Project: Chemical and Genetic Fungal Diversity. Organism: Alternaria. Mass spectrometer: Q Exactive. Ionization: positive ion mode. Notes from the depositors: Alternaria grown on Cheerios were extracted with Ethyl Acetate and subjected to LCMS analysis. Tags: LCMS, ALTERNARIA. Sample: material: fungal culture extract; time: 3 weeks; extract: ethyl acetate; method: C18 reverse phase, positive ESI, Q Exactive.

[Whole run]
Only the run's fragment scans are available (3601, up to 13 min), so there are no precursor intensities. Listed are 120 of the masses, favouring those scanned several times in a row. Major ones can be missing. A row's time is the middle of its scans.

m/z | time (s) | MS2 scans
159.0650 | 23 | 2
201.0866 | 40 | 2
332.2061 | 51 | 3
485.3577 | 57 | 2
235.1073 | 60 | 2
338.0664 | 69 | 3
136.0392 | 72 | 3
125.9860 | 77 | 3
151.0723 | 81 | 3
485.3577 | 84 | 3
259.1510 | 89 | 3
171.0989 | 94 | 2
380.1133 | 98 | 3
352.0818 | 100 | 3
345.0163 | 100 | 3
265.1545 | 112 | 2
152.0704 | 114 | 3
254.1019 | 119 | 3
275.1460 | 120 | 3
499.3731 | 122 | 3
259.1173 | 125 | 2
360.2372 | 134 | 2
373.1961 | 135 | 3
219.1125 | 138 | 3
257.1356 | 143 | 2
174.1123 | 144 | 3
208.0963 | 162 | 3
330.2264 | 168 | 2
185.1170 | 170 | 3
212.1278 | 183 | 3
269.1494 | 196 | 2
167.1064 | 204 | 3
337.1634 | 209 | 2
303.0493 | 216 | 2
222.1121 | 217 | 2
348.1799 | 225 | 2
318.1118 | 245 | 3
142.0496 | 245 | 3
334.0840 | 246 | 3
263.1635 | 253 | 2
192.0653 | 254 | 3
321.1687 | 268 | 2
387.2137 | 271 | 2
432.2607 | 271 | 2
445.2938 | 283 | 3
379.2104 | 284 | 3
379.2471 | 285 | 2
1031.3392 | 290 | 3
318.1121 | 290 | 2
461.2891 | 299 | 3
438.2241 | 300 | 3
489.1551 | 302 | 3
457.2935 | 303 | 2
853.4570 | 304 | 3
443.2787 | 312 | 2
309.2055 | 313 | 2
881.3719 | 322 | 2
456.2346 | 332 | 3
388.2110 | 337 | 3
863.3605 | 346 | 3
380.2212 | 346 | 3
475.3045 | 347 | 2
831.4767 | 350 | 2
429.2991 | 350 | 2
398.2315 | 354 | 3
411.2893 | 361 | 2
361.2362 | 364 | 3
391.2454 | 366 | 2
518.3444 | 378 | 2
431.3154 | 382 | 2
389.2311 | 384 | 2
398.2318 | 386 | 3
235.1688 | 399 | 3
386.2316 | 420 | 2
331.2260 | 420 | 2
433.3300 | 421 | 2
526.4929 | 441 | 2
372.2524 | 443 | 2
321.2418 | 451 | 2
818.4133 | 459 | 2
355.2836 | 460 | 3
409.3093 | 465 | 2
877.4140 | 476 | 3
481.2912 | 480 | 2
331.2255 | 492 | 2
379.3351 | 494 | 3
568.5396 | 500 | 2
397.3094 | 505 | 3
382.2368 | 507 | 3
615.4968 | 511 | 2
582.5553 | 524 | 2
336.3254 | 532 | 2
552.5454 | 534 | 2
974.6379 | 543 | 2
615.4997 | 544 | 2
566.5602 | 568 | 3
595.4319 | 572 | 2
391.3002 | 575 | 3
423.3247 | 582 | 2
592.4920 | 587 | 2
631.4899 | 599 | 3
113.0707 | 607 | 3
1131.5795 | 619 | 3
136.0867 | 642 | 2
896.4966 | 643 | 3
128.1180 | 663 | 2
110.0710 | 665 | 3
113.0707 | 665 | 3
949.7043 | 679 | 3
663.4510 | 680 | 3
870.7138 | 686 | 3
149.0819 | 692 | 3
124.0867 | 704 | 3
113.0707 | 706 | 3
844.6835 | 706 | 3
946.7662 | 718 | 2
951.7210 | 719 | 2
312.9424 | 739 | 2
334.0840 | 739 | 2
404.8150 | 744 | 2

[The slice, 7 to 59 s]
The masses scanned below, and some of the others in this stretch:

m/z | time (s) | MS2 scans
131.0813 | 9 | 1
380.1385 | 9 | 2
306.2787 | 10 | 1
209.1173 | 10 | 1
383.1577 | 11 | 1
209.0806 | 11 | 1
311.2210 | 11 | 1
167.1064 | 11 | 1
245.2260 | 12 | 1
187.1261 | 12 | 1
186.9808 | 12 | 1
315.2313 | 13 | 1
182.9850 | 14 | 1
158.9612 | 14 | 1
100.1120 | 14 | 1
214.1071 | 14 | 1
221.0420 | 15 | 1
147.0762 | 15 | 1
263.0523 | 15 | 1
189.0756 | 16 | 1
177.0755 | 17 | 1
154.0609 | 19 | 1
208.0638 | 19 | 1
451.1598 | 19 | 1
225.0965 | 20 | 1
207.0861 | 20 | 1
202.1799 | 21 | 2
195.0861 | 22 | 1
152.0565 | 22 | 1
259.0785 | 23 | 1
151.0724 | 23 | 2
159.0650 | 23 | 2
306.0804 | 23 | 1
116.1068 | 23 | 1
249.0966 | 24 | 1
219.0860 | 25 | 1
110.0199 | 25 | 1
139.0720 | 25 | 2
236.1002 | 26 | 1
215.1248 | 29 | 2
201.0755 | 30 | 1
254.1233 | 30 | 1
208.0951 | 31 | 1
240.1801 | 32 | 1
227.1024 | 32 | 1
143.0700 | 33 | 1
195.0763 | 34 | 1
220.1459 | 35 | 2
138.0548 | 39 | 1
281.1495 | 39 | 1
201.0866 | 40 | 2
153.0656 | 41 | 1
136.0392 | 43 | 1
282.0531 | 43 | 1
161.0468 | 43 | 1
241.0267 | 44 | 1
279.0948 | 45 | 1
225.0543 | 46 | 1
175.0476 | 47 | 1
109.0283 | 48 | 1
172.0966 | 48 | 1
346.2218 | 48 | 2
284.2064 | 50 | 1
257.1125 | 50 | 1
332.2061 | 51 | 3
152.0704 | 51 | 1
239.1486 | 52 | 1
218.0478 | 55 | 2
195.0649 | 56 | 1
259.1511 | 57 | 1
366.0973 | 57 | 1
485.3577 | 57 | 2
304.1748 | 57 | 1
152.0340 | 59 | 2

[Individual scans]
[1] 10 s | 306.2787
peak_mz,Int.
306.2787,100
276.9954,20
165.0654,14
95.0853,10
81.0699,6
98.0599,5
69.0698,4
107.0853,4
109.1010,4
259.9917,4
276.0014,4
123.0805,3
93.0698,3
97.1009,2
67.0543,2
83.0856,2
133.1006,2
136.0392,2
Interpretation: Ion formula probably C20H36NO+.

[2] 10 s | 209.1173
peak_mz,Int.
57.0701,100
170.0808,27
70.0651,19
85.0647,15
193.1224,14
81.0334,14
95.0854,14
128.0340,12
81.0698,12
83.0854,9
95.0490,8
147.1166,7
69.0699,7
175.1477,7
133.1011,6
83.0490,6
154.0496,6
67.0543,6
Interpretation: By mass alone: 147.1166 C11H15+, 133.1011 C10H13+, 95.0854 C7H11+, 95.0490 C6H7O+, 85.0647 C5H9O+, 83.0854 C6H11+, 83.0490 C5H7O+, 81.0698 C6H9+, 81.0334 C5H5O+, 70.0651 C4H8N+, 69.0699 C5H9+, 67.0543 C5H7+, 57.0701 C4H9+.

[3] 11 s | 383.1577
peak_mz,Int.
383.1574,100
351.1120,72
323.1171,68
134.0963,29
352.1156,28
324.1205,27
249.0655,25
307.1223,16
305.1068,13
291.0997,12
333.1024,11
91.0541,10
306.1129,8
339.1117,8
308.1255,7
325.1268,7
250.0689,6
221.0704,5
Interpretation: By mass alone: 134.0963 C9H12N+, 91.0541 C7H7+.

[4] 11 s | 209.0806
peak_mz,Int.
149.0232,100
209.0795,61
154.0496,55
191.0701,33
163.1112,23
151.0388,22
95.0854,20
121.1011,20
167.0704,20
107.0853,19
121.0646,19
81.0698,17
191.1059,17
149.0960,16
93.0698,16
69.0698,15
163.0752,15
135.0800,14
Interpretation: Neutral losses: H2O to 191.0701, C2H2O to 167.0704, CH2O2 to 163.0752, C2H2O3 to 135.0800. By mass alone: 167.0704 C9H11O3+, 154.0496 C7H8NO3+, 149.0960 C10H13O+, 135.0800 C9H11O+, 121.1011 C9H13+, 121.0646 C8H9O+, 107.0853 C8H11+, 95.0854 C7H11+, 93.0698 C7H9+, 81.0698 C6H9+, 69.0698 C5H9+.

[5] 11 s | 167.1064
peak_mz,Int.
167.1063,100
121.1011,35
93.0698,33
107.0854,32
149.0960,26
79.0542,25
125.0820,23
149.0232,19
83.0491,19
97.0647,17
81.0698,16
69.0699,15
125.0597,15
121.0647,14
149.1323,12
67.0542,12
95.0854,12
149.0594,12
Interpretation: Neutral losses: H2O to 149.0960, C3H6 to 125.0597, CH2O2 to 121.1011, C2H4O2 to 107.0854. By mass alone: 149.0960 C10H13O+, 125.0597 C7H9O2+, 121.1011 C9H13+, 121.0647 C8H9O+, 107.0854 C8H11+, 97.0647 C6H9O+, 95.0854 C7H11+, 93.0698 C7H9+, 83.0491 C5H7O+, 81.0698 C6H9+, 79.0542 C6H7+, 69.0699 C5H9+, 67.0542 C5H7+.

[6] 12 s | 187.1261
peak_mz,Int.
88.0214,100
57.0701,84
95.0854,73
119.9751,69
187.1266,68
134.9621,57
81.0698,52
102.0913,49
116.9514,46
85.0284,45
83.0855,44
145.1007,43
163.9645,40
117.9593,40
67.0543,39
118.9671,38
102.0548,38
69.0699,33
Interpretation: Reads as inorganic or metal-containing ion. A better scan would help confirm this. Estimated probability 0.78.

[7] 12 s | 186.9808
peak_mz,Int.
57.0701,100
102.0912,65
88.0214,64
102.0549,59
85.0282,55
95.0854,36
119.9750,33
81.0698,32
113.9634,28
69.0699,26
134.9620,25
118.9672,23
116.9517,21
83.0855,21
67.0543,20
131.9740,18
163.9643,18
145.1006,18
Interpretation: Reads as inorganic or metal-containing ion. A better scan would help confirm this. Estimated probability 0.78.

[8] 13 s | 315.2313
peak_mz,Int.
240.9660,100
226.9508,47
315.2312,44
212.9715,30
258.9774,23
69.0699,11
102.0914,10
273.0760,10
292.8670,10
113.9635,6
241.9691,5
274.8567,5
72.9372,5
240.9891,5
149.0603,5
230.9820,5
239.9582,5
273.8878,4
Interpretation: The ion is C21H31O2+. A better scan would help confirm this. Some main peaks are unassigned, so the spectrum may be mixed.

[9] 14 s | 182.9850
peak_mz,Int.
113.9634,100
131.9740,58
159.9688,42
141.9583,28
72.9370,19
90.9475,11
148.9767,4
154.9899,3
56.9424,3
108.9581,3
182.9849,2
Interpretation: Reads as inorganic or metal-containing ion. Estimated probability 0.80.

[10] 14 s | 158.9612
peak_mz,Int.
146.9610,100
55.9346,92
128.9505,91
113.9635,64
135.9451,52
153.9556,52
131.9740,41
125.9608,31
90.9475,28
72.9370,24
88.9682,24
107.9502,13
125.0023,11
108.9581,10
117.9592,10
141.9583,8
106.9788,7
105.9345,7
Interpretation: Reads as inorganic or metal-containing ion. Estimated probability 0.80.

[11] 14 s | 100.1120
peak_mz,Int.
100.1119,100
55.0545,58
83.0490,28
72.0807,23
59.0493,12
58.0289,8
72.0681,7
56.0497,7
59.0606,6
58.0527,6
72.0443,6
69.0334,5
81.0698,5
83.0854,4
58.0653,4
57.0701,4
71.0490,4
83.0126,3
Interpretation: Likely formula C6H13N ([M+H]+, ion C6H14N+). Estimated probability 0.96.
Annotated peaks:
  100.1119: C6H14N+ (precursor)
  83.0854: C6H11+ (NH3 lost)
  72.0807: C4H10N+ (C2H4 lost)
  58.0653: C3H8N+ (C3H6 lost)
  57.0701: C4H9+ (C2H5N lost)
  56.0497: C3H6N+ (C3H8 lost)
  55.0545: C4H7+ (C2H7N lost)

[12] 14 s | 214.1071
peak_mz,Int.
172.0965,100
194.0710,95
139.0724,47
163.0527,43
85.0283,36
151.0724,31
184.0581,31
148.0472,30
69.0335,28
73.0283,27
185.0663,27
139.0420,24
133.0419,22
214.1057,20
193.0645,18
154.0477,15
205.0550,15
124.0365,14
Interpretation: The ion is C10H16NO4+. A better scan would help confirm this. Some main peaks are unassigned, so the spectrum may be mixed.

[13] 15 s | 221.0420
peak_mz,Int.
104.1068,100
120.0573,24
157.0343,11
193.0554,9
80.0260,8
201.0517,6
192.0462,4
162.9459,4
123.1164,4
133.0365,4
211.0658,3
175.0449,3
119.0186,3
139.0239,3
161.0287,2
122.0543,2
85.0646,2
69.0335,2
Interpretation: Ion formula probably C6H14KO6+. Another ion of the same compound would help confirm this. Some main peaks are unassigned, so the spectrum may be mixed.

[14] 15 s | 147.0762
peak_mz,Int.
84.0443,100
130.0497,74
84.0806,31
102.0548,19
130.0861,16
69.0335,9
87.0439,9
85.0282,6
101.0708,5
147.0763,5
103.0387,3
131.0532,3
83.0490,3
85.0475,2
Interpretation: Likely Glutamine, NC(=O)CCC(N)C(=O)O (C5H10N2O3, [M+H]+). Estimated probability 0.89. Likely class: Carboxylic acids and derivatives.
Annotated peaks:
  147.0763: C5H11N2O3+ (precursor)
  130.0497: C5H8NO3+ (NH3 lost)
  102.0548: C4H8NO2+ (CH3NO lost)
  101.0708: C4H9N2O+ (CH2O2 lost)
  87.0439: C4H7O2+ (CH4N2O lost)
  85.0282: C4H5O2+ (CH6N2O lost)
  84.0443: C4H6NO+ (CH5NO2 lost)
  69.0335: C4H5O+ (CH6N2O2 lost)
Chance of each structure for C5H10N2O3 [M+H]+:
  Glutamine, NC(=O)CCC(N)C(=O)O (0.89)
  something else (0.11)

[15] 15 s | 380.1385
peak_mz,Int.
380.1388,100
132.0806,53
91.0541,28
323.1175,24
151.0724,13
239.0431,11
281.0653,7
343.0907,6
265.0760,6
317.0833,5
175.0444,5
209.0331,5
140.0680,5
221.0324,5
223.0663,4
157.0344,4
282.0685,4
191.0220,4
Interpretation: Likely Benzomalvin B, CN1C(=O)c2ccccc2-n2c(nc3ccccc3c2=O)C1=Cc1ccccc1 (C24H17N3O2, [M+H]+). Estimated probability 0.83. Likely class: Pyrimidodiazepines.
Annotated peaks:
  380.1388: C24H18N3O2+ (precursor)
  323.1175: C22H15N2O+ (C2H3NO lost)
  132.0806: C9H10N+
  91.0541: C7H7+ benzyl/tropylium
Chance of each structure for C24H17N3O2 [M+H]+:
  Benzomalvin B, CN1C(=O)c2ccccc2-n2c(nc3ccccc3c2=O)C1=Cc1ccccc1 (0.83)
  something else (0.17)

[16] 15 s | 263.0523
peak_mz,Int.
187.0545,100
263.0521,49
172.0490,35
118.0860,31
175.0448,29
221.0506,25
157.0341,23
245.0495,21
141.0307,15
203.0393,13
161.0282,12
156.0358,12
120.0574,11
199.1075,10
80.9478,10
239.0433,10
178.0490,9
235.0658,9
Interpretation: The ion is C8H16KO7+. Another ion of the same compound would help confirm this. Some main peaks are unassigned, so the spectrum may be mixed.

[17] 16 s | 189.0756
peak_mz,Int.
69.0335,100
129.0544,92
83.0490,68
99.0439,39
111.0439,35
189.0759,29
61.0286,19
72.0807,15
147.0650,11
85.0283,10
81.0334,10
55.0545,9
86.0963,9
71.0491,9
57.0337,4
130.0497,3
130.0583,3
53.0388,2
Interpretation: The ion is C8H13O5+. Estimated probability 1.00.
Annotated peaks:
  189.0759: C8H13O5+ (precursor)
  147.0650: C6H11O4+ (C2H2O lost)
  129.0544: C6H9O3+ (C2H4O2 lost)
  111.0439: C6H7O2+ (C2H6O3 lost)
  99.0439: C5H7O2+ (C3H6O3 lost)
  85.0283: C4H5O2+
  83.0490: C5H7O+
  81.0334: C5H5O+
  71.0491: C4H7O+
  69.0335: C4H5O+
  61.0286: C2H5O2+
  57.0337: C3H5O+
  55.0545: C4H7+
Chance of each structure:
  Isosorbide-2-acetate, CC(=O)OC1COC2C(O)COC12 as [M+H]+ (0.08)
  CC(=O)OC1COC(CO)C(O)C1O as [M+H-H2O]+ (0.07)
  something else (0.85)

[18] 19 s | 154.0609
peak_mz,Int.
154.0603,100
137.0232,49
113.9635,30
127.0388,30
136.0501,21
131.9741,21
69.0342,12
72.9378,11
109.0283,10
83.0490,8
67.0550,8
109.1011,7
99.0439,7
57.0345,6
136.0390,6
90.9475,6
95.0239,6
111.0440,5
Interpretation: Ion formula probably C6H8N3O2+.

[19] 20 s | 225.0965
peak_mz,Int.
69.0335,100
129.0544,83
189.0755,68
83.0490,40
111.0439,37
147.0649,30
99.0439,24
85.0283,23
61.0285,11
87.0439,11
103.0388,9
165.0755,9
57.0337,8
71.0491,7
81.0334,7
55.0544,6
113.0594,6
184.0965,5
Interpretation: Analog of Mannitol (OCC(O)C(O)C(O)C(O)CO); mass difference +42.0106, +C2H2O. Ion C8H17O7+, neutral C8H16O7. The formula is firmer than the structure.
Annotated peaks:
  189.0755: C8H13O5+ (2 H2O lost)
  165.0755: C6H13O5+ (C2H4O2 lost)
  147.0649: C6H11O4+ (C2H6O3 lost)
  129.0544: C6H9O3+
  113.0594: C6H9O2+
  111.0439: C6H7O2+
  103.0388: C4H7O3+
  99.0439: C5H7O2+
  87.0439: C4H7O2+
  85.0283: C4H5O2+
  83.0490: C5H7O+
  81.0334: C5H5O+
  71.0491: C4H7O+
  69.0335: C4H5O+
  61.0285: C2H5O2+
  57.0337: C3H5O+
  55.0544: C4H7+

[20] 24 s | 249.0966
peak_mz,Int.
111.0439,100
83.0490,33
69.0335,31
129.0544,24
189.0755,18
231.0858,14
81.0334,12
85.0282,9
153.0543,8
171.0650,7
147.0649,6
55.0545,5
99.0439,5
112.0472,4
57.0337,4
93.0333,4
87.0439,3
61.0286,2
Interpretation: Likely formula C10H16O7 ([M+H]+, ion C10H17O7+). Estimated probability 0.98.
Annotated peaks:
  231.0858: C10H15O6+ (H2O lost)
  189.0755: C8H13O5+ (C2H4O2 lost)
  171.0650: C8H11O4+ (C2H6O3 lost)
  153.0543: C8H9O3+
  147.0649: C6H11O4+
  129.0544: C6H9O3+
  111.0439: C6H7O2+
  99.0439: C5H7O2+
  85.0282: C4H5O2+
  83.0490: C5H7O+
  81.0334: C5H5O+
  69.0335: C4H5O+
  55.0545: C4H7+

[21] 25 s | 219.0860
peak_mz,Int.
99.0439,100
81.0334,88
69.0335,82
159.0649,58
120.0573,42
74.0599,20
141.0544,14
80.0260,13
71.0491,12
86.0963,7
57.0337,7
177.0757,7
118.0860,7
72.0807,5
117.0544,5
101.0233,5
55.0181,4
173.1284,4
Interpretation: Likely formula C9H14O6 ([M+H]+, ion C9H15O6+). Estimated probability 0.96.
Annotated peaks:
  177.0757: C7H13O5+ (C2H2O lost)
  159.0649: C7H11O4+ (C2H4O2 lost)
  141.0544: C7H9O3+ (C2H6O3 lost)
  120.0573: C8H8O+•
  117.0544: C5H9O3+
  101.0233: C4H5O3+
  99.0439: C5H7O2+
  81.0334: C5H5O+
  80.0260: C5H4O+•
  71.0491: C4H7O+
  69.0335: C4H5O+
  57.0337: C3H5O+
  55.0181: C3H3O+

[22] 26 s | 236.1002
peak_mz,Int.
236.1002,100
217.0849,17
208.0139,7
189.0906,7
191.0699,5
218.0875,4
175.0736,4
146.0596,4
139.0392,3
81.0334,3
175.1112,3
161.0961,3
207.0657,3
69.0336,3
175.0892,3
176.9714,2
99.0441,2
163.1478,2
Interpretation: By mass alone: 139.0392 C7H7O3+, 99.0441 C5H7O2+, 81.0334 C5H5O+, 69.0336 C4H5O+.

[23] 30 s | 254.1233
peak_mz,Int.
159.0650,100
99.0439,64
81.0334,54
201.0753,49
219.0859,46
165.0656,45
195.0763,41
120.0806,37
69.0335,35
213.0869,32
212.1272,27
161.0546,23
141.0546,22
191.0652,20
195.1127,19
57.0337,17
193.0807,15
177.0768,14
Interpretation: The ion is C9H20NO7+. Estimated probability 1.00.
Annotated peaks:
  219.0859: C9H15O6+ (H2O + NH3 lost)
  201.0753: C9H13O5+ (2 H2O + NH3 lost)
  159.0650: C7H11O4+
  141.0546: C7H9O3+
  99.0439: C5H7O2+
  81.0334: C5H5O+
  69.0335: C4H5O+
  57.0337: C3H5O+

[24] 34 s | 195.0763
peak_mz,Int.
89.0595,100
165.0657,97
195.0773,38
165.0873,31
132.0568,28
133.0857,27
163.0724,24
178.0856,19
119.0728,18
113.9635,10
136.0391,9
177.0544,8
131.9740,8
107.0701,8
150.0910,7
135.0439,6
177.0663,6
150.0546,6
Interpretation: The ion is C9H11N2O3+.

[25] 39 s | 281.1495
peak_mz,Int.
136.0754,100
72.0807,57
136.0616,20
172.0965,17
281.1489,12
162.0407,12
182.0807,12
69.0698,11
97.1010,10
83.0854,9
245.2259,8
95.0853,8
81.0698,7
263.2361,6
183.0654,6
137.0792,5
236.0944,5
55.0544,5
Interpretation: Likely formula C14H20N2O4 ([M+H]+, ion C14H21N2O4+). Estimated probability 0.99. Likely class: Carboxylic acids and derivatives.
Annotated peaks:
  281.1489: C14H21N2O4+ (precursor)
  183.0654: C9H11O4+ (C5H10N2 lost)
  182.0807: C9H12NO3+ (C5H9NO lost)
  172.0965: C8H14NO3+
  136.0754: C8H10NO+
  97.1010: C7H13+
  95.0853: C7H11+
  83.0854: C6H11+
  81.0698: C6H9+
  72.0807: C4H10N+
  69.0698: C5H9+
  55.0544: C4H7+
Chance of each structure for C14H20N2O4 [M+H]+:
  Val-Tyr, CC(C)C(N)C(=O)NC(Cc1ccc(O)cc1)C(=O)O (0.08)
  Tyrosyl-Valine, CC(C)C(NC(=O)C(N)Cc1ccc(O)cc1)C(=O)O (0.04)
  something else (0.88)

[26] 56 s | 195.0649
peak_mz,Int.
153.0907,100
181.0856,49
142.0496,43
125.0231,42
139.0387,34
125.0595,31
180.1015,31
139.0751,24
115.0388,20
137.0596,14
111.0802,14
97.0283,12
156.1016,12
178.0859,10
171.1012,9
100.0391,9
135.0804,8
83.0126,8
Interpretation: Likely formula C10H10O4 ([M+H]+, ion C10H11O4+). Some main peaks are unassigned, so the spectrum may be mixed.

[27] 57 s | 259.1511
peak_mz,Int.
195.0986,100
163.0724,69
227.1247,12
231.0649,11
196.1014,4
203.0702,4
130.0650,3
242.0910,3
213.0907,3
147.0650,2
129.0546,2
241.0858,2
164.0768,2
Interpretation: Likely formula C9H18N6O3 ([M+H]+, ion C9H19N6O3+). A better scan would help confirm this. Estimated probability 0.83.
Annotated peaks:
  227.1247: C8H15N6O2+ (CH4O lost)
  195.0986: C7H11N6O+
  163.0724: C6H7N6+
Chance of each structure for C9H18N6O3 [M+H]+:
  COCNc1nc(NCOC)nc(NCOC)n1 (0.37)
  COCNc1nc(N)nc(N(COC)COC)n1 (0.20)
  something else (0.43)

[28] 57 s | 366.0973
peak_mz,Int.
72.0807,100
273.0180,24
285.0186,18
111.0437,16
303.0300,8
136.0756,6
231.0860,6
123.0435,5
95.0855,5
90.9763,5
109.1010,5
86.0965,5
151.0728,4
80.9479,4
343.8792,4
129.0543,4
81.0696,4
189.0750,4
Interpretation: Formula candidates: C15H21NNaO6S+ 0.11. By mass alone: 136.0756 C8H10NO+, 123.0435 C7H7O2+, 111.0437 C6H7O2+, 72.0807 C4H10N+.

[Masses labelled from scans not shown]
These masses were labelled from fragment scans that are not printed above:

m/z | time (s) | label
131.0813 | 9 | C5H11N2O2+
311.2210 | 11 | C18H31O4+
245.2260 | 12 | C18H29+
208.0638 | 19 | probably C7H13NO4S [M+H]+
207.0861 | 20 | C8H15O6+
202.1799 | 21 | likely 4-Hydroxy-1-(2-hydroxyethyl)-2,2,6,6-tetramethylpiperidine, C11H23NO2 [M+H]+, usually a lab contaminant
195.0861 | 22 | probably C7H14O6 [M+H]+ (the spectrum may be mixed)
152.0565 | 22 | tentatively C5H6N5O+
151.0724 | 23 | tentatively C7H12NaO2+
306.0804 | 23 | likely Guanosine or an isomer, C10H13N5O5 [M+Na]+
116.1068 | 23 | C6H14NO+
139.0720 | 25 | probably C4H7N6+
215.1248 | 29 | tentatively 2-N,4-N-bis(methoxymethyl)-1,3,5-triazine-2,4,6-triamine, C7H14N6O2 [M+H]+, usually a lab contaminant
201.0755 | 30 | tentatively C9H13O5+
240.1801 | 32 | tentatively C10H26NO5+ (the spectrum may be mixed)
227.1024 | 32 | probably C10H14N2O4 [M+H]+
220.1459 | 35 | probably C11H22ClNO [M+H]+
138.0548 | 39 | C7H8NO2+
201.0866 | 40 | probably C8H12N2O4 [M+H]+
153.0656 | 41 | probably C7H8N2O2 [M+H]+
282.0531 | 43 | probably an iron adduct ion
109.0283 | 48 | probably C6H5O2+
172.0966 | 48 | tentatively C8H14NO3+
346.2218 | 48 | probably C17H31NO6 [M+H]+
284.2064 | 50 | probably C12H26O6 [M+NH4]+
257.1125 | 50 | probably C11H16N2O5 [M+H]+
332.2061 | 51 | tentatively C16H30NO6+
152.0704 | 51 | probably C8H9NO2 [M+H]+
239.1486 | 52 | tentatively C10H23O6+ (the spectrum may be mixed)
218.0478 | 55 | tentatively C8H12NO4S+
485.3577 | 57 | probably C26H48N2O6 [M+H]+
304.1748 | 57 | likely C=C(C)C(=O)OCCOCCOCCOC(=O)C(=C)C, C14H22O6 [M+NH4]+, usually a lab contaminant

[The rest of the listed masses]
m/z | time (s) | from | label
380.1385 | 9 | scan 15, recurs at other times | likely Benzomalvin B, C24H17N3O2 [M+H]+ (perhaps background, or a peak's tail)
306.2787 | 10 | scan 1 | tentatively C20H36NO+
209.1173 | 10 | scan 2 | unknown
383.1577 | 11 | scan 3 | unknown
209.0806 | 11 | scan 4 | unknown
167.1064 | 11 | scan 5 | unknown
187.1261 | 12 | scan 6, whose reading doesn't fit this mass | unknown
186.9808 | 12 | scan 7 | probably an inorganic or metal-containing ion
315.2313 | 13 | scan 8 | probably C21H31O2+ (the spectrum may be mixed)
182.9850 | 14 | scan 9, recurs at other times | probably an inorganic or metal-containing ion (perhaps background, or a peak's tail)
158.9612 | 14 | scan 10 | probably an inorganic or metal-containing ion
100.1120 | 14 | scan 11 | probably C6H13N [M+H]+
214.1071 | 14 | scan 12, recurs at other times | probably C10H16NO4+ (the spectrum may be mixed) (perhaps background, or a peak's tail)
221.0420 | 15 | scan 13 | tentatively C6H14KO6+ (the spectrum may be mixed)
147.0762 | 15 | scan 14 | likely Glutamine, C5H10N2O3 [M+H]+
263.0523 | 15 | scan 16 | probably C8H16KO7+ (the spectrum may be mixed)
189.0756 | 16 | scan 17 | C8H13O5+
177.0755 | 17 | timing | probably [M+H-H2O]+ of the molecule that gives 195.0861 (C7H14O6)
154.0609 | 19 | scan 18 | tentatively C6H8N3O2+
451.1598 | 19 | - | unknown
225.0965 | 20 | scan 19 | C8H17O7+
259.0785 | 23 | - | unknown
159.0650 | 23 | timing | probably [M+H-2H2O]+ of the molecule that gives 195.0861 (C7H14O6)
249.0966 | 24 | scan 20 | probably C10H16O7 [M+H]+
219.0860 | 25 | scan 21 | probably C9H14O6 [M+H]+
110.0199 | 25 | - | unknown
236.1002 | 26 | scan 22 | unknown
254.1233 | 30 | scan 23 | C9H20NO7+
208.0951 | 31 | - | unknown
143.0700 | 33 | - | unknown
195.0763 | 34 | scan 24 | probably C9H11N2O3+
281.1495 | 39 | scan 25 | probably C14H20N2O4 [M+H]+
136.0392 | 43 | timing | probably [M+H-NH3]+ of the molecule that gives 153.0656 (C7H8N2O2)
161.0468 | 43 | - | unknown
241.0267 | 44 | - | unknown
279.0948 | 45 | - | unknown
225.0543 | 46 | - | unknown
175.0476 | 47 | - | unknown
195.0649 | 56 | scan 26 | probably C10H10O4 [M+H]+ (the spectrum may be mixed)
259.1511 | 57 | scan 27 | probably C9H18N6O3 [M+H]+
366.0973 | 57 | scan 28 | unknown
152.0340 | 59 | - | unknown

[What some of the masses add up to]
- At 22 s, 3 masses probably come from one molecule, C7H14O6: 195.0861 [M+H]+, 177.0755 [M+H-H2O]+ and 159.0650 [M+H-2H2O]+.
- At 41 s, 2 masses probably come from one molecule, C7H8N2O2: 153.0656 [M+H]+ and 136.0392 [M+H-NH3]+.